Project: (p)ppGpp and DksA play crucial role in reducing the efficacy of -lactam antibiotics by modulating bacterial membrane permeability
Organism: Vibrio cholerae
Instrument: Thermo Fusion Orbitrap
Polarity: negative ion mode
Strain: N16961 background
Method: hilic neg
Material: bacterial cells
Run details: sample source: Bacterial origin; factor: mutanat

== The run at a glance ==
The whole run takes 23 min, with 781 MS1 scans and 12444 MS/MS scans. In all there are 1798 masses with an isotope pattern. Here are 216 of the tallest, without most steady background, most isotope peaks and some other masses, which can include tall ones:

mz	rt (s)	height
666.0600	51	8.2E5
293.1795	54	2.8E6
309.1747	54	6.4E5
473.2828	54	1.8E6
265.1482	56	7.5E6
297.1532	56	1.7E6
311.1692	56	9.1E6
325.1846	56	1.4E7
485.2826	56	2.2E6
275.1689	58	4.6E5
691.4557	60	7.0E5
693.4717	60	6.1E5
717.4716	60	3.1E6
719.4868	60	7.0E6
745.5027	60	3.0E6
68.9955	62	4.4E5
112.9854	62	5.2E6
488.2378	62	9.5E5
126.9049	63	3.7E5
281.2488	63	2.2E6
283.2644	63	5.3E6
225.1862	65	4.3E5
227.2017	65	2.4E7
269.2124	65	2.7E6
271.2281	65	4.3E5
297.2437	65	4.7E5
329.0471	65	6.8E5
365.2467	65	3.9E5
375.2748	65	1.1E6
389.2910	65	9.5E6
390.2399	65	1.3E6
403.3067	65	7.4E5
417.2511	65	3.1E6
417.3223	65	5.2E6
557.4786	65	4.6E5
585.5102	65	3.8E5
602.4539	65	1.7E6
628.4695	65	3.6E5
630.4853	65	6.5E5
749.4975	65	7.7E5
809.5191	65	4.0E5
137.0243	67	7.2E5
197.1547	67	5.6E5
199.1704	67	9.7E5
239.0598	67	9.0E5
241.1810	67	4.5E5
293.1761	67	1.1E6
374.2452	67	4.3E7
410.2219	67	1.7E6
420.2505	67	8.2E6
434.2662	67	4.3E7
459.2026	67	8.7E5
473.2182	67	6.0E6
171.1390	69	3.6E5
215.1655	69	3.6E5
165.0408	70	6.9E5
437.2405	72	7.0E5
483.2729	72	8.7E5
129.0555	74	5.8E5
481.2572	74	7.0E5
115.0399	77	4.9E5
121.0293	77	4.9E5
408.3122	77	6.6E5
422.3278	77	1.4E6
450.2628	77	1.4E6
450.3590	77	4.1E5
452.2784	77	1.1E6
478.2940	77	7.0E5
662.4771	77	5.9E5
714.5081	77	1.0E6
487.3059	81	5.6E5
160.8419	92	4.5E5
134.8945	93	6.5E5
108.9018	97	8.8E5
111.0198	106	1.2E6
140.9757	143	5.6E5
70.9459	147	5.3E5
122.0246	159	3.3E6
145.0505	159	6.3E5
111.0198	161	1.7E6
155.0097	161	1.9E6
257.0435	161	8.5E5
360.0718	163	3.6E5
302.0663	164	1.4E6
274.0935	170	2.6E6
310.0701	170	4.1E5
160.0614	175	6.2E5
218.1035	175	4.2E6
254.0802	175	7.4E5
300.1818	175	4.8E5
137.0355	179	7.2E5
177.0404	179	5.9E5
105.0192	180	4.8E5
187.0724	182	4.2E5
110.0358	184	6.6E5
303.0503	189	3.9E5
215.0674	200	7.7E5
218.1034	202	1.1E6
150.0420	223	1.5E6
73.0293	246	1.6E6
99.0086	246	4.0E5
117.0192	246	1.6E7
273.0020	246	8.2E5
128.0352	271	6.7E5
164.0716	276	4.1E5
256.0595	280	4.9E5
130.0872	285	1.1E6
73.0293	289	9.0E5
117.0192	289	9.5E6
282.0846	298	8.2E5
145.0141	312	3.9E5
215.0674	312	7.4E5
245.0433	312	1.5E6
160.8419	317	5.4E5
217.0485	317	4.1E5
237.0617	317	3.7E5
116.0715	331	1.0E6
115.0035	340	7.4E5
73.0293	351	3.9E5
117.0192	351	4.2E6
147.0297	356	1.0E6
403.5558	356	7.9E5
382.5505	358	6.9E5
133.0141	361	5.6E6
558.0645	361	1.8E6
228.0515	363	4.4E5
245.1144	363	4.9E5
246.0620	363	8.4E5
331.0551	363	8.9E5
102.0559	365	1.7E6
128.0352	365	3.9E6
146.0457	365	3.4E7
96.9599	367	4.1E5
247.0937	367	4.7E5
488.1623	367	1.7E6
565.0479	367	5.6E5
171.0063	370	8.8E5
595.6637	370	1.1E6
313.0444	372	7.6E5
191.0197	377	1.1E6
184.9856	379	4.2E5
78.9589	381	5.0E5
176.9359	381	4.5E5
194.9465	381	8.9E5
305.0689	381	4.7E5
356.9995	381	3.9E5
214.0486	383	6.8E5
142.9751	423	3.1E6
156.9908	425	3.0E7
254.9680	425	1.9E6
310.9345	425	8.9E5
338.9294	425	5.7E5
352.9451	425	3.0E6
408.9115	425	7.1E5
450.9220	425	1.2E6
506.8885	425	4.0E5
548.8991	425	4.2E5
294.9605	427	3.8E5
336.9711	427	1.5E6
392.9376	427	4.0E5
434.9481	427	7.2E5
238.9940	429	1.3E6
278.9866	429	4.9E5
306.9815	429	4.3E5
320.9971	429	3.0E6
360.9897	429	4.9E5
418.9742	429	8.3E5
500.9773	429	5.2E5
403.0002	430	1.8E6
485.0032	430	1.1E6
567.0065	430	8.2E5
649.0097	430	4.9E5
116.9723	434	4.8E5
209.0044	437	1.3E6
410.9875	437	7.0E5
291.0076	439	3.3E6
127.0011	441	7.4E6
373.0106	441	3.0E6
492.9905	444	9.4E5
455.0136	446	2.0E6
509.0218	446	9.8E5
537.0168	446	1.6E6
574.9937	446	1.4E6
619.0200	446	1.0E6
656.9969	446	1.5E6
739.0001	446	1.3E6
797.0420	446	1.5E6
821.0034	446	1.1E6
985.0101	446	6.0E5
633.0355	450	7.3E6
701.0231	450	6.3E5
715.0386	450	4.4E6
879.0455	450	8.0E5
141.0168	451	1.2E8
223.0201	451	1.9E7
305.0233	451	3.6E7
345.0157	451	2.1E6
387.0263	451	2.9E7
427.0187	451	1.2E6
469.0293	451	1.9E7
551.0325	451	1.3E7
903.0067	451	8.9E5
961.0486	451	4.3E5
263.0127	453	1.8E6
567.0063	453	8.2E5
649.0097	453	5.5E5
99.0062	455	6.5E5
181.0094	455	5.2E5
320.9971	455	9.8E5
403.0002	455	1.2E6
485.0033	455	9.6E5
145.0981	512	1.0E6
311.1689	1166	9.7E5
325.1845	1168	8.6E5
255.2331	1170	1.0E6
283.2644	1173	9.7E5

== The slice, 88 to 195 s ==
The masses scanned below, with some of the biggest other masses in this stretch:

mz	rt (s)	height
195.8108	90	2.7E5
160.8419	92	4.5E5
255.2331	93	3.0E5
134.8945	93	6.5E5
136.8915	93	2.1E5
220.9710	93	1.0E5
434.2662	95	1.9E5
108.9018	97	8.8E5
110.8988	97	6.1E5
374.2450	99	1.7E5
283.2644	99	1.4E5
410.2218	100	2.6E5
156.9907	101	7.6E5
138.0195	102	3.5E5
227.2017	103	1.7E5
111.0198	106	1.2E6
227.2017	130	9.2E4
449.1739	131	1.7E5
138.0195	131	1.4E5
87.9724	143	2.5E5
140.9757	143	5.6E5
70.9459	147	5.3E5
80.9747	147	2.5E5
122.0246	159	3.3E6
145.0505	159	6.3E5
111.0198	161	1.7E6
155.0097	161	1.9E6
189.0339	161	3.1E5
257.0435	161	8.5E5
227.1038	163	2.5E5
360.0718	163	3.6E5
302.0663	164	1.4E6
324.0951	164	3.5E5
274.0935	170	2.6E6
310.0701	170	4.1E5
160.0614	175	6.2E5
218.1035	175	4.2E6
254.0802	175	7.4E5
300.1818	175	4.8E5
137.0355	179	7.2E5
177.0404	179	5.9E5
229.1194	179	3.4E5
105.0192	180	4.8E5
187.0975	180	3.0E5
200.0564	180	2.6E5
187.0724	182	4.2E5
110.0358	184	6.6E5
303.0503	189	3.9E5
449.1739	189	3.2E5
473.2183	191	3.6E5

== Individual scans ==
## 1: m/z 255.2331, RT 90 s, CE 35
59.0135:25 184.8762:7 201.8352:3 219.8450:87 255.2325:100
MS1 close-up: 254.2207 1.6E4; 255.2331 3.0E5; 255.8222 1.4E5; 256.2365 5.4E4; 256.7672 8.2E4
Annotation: Likely formula C16H32O2 ([M-H]-, ion C16H31O2-).

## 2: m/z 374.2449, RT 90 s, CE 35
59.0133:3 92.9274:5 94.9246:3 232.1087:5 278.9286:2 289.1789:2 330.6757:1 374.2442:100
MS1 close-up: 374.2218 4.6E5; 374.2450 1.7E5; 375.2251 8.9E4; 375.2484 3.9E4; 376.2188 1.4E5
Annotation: Ion formula probably C21H32N3O3-. A better scan would help confirm this. The spectrum may be mixed.

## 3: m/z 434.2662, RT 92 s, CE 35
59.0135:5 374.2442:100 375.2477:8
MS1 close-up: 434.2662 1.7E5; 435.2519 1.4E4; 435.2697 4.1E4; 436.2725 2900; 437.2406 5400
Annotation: Likely formula C21H33N3O3 ([M+CH3COO]-, ion C23H36N3O5-).
Peaks:
- 374.2442 C21H32N3O3- loss of C2H4O2
- 59.0135 C2H3O2-
Chance of each structure for C21H33N3O3 [M+CH3COO]-:
- CC(C)(C)C(=O)Nc1cc(NC(=O)C(C)(C)C)cc(NC(=O)C(C)(C)C)c1 (0.31)
- N-[3,5-bis(3-methylbutanoylamino)phenyl]-3-methylbutanamide, CC(C)CC(=O)Nc1cc(NC(=O)CC(C)C)cc(NC(=O)CC(C)C)c1 (0.04)
- other (0.65)

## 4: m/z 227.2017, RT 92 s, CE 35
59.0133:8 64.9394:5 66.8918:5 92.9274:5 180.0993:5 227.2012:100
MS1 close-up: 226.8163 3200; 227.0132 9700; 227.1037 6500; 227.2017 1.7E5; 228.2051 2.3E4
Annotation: The ion is C14H27O2-.

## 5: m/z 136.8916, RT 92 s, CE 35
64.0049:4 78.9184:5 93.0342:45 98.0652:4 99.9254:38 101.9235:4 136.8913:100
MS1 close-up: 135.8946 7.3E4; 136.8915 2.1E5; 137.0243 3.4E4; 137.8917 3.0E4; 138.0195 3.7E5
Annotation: Likely inorganic or metal-containing ion. A better scan would help confirm this.

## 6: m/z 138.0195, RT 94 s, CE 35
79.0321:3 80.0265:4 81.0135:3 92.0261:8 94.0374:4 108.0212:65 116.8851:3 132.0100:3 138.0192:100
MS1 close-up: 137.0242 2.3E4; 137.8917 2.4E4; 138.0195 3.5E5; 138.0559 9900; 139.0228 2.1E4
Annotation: Likely formula C6H5NO3 ([M-H]-, ion C6H4NO3-).

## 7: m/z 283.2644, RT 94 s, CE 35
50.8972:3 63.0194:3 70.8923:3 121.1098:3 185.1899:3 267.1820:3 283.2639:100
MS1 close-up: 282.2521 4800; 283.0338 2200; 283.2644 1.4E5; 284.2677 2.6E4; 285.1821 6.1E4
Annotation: The ion is C18H35O2-.

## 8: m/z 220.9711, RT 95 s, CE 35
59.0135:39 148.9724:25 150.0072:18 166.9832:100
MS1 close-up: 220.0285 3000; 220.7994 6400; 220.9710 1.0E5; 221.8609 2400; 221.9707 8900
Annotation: Likely inorganic or metal-containing ion. A better scan would help confirm this.

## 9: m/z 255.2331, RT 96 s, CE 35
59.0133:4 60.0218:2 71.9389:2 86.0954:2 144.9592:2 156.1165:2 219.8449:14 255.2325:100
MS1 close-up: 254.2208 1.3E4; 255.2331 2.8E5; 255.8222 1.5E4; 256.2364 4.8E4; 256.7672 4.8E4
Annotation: Ion formula probably C16H31O2-.

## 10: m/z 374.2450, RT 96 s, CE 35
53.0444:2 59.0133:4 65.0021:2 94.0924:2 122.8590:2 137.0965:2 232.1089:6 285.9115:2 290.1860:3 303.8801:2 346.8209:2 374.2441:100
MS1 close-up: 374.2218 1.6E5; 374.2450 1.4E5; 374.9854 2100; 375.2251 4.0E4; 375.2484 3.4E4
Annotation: [M-H]- of C21H33N3O3; best candidate, uncertain: CC(C)(C)C(=O)Nc1cc(NC(=O)C(C)(C)C)cc(NC(=O)C(C)(C)C)c1. The spectrum may be mixed.
Peaks:
- 374.2441 C21H32N3O3- precursor
- 290.1860 C16H24N3O2- loss of C5H8O
- 232.1089 C12H14N3O2-
- 137.0965 C9H13O-
- 65.0021 C4HO-
- 59.0133 C2H3O2-
Chance of each structure for C21H33N3O3 [M-H]-:
- CC(C)(C)C(=O)Nc1cc(NC(=O)C(C)(C)C)cc(NC(=O)C(C)(C)C)c1 (0.60)
- other (0.40)

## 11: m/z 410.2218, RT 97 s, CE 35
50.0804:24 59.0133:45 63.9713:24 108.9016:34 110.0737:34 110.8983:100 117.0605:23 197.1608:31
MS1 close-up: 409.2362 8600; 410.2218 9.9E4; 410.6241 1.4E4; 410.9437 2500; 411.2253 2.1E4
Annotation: Ion formula probably C21H33ClN3O3-. Another ion of the same compound would help confirm this. Some main peaks are unassigned, so the spectrum may be mixed.

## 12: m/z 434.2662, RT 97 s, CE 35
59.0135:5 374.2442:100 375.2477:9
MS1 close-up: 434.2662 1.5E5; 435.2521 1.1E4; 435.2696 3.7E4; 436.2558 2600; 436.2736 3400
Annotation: Likely formula C21H33N3O3 ([M+CH3COO]-, ion C23H36N3O5-).
Peaks:
- 374.2442 C21H32N3O3- loss of C2H4O2
- 59.0135 C2H3O2-
Chance of each structure for C21H33N3O3 [M+CH3COO]-:
- CC(C)(C)C(=O)Nc1cc(NC(=O)C(C)(C)C)cc(NC(=O)C(C)(C)C)c1 (0.31)
- N-[3,5-bis(3-methylbutanoylamino)phenyl]-3-methylbutanamide, CC(C)CC(=O)Nc1cc(NC(=O)CC(C)C)cc(NC(=O)CC(C)C)c1 (0.04)
- other (0.65)

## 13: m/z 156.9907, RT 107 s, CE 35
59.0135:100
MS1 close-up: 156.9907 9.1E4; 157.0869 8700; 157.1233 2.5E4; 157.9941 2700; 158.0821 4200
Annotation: Neutral losses: H3PO4 to 59.0135. No formula scored well. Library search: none.

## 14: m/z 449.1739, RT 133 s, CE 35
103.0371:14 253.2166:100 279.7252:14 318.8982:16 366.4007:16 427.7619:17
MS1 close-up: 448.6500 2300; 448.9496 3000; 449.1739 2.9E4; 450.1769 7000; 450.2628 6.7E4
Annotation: Ion formula probably C24H30ClO6-.

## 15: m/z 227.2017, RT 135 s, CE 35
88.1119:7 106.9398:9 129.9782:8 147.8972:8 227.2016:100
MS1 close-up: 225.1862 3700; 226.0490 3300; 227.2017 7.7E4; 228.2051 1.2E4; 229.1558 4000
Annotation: Ion formula probably C14H27O2-.

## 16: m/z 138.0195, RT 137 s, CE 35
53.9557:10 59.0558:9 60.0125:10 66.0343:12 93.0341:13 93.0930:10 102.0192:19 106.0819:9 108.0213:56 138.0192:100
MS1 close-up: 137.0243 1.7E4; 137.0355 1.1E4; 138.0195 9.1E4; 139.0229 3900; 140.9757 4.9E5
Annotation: The ion is C6H4NO3-. A better scan would help confirm this.

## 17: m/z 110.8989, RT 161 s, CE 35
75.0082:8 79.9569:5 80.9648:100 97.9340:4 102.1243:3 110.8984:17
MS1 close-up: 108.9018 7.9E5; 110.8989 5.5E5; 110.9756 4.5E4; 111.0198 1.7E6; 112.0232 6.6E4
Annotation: Likely inorganic or metal-containing ion. The spectrum may be mixed.

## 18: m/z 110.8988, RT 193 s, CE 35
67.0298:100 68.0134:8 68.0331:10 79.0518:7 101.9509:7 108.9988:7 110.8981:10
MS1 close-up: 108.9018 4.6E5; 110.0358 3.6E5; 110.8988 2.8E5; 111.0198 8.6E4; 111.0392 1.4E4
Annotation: No formula scored well. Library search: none.

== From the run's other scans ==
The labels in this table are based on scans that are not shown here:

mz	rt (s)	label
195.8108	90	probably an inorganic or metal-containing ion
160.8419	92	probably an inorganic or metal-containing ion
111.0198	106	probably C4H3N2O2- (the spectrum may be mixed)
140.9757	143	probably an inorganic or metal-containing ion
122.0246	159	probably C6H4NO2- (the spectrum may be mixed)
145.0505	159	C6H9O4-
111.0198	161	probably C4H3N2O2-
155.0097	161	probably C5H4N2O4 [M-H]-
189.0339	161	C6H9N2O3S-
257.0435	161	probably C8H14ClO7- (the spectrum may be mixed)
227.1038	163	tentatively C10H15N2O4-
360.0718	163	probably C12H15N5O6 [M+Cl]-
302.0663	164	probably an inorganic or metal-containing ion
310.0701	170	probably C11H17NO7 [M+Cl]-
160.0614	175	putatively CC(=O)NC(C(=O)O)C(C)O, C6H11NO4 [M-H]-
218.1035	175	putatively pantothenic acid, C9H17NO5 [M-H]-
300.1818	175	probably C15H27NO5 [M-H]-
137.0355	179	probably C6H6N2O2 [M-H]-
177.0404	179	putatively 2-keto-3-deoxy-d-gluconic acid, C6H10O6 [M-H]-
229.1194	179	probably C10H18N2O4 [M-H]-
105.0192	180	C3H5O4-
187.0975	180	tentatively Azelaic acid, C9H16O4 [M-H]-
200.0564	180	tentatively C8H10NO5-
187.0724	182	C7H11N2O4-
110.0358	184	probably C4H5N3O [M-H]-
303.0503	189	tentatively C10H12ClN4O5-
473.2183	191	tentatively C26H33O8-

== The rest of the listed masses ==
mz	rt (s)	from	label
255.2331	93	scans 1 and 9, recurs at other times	probably C16H32O2 [M-H]- (perhaps background, or a peak's tail)
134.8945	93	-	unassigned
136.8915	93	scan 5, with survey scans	probably an isotope peak of 134.8945
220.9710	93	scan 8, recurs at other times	probably an inorganic or metal-containing ion (perhaps background, or a peak's tail)
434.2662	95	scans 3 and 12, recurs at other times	probably C21H33N3O3 [M+CH3COO]- (perhaps background, or a peak's tail)
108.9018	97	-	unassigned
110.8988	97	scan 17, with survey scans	probably an isotope peak of 108.9018
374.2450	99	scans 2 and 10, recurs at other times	tentatively CC(C)(C)C(=O)Nc1cc(NC(=O)C(C)(C)C)cc(NC(=O)C(C)(C)C)c1, C21H33N3O3 [M-H]- (the spectrum may be mixed), usually a lab contaminant (perhaps background, or a peak's tail)
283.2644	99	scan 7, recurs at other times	probably C18H35O2- (perhaps background, or a peak's tail)
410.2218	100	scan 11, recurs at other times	tentatively C21H33ClN3O3- (the spectrum may be mixed) (perhaps background, or a peak's tail)
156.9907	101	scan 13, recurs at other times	unassigned (perhaps background, or a peak's tail)
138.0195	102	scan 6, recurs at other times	probably C6H5NO3 [M-H]- (perhaps background, or a peak's tail)
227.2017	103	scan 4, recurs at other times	probably C14H27O2- (perhaps background, or a peak's tail)
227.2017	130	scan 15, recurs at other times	tentatively C14H27O2- (perhaps background, or a peak's tail)
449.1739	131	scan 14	tentatively C24H30ClO6-
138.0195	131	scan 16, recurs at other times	probably C6H4NO3- (perhaps background, or a peak's tail)
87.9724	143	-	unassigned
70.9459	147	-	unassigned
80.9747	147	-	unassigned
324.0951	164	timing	probably [M-H]- of the molecule that gives 360.0718 (C12H15N5O6)
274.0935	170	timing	probably [M-H]- of the molecule that gives 310.0701 (C11H17NO7)
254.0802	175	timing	probably [M+Cl]- of the molecule that gives 218.1035 (putatively pantothenic acid)
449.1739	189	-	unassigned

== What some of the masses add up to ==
- At 163 s, 2 masses probably come from one molecule, C12H15N5O6: 360.0718 [M+Cl]- and 324.0951 [M-H]-.
- At 170 s, 2 masses probably come from one molecule, C11H17NO7: 310.0701 [M+Cl]- and 274.0935 [M-H]-.
- At 175 s, 2 masses probably come from one molecule, putatively pantothenic acid (C9H17NO5): 218.1035 [M-H]- and 254.0802 [M+Cl]-.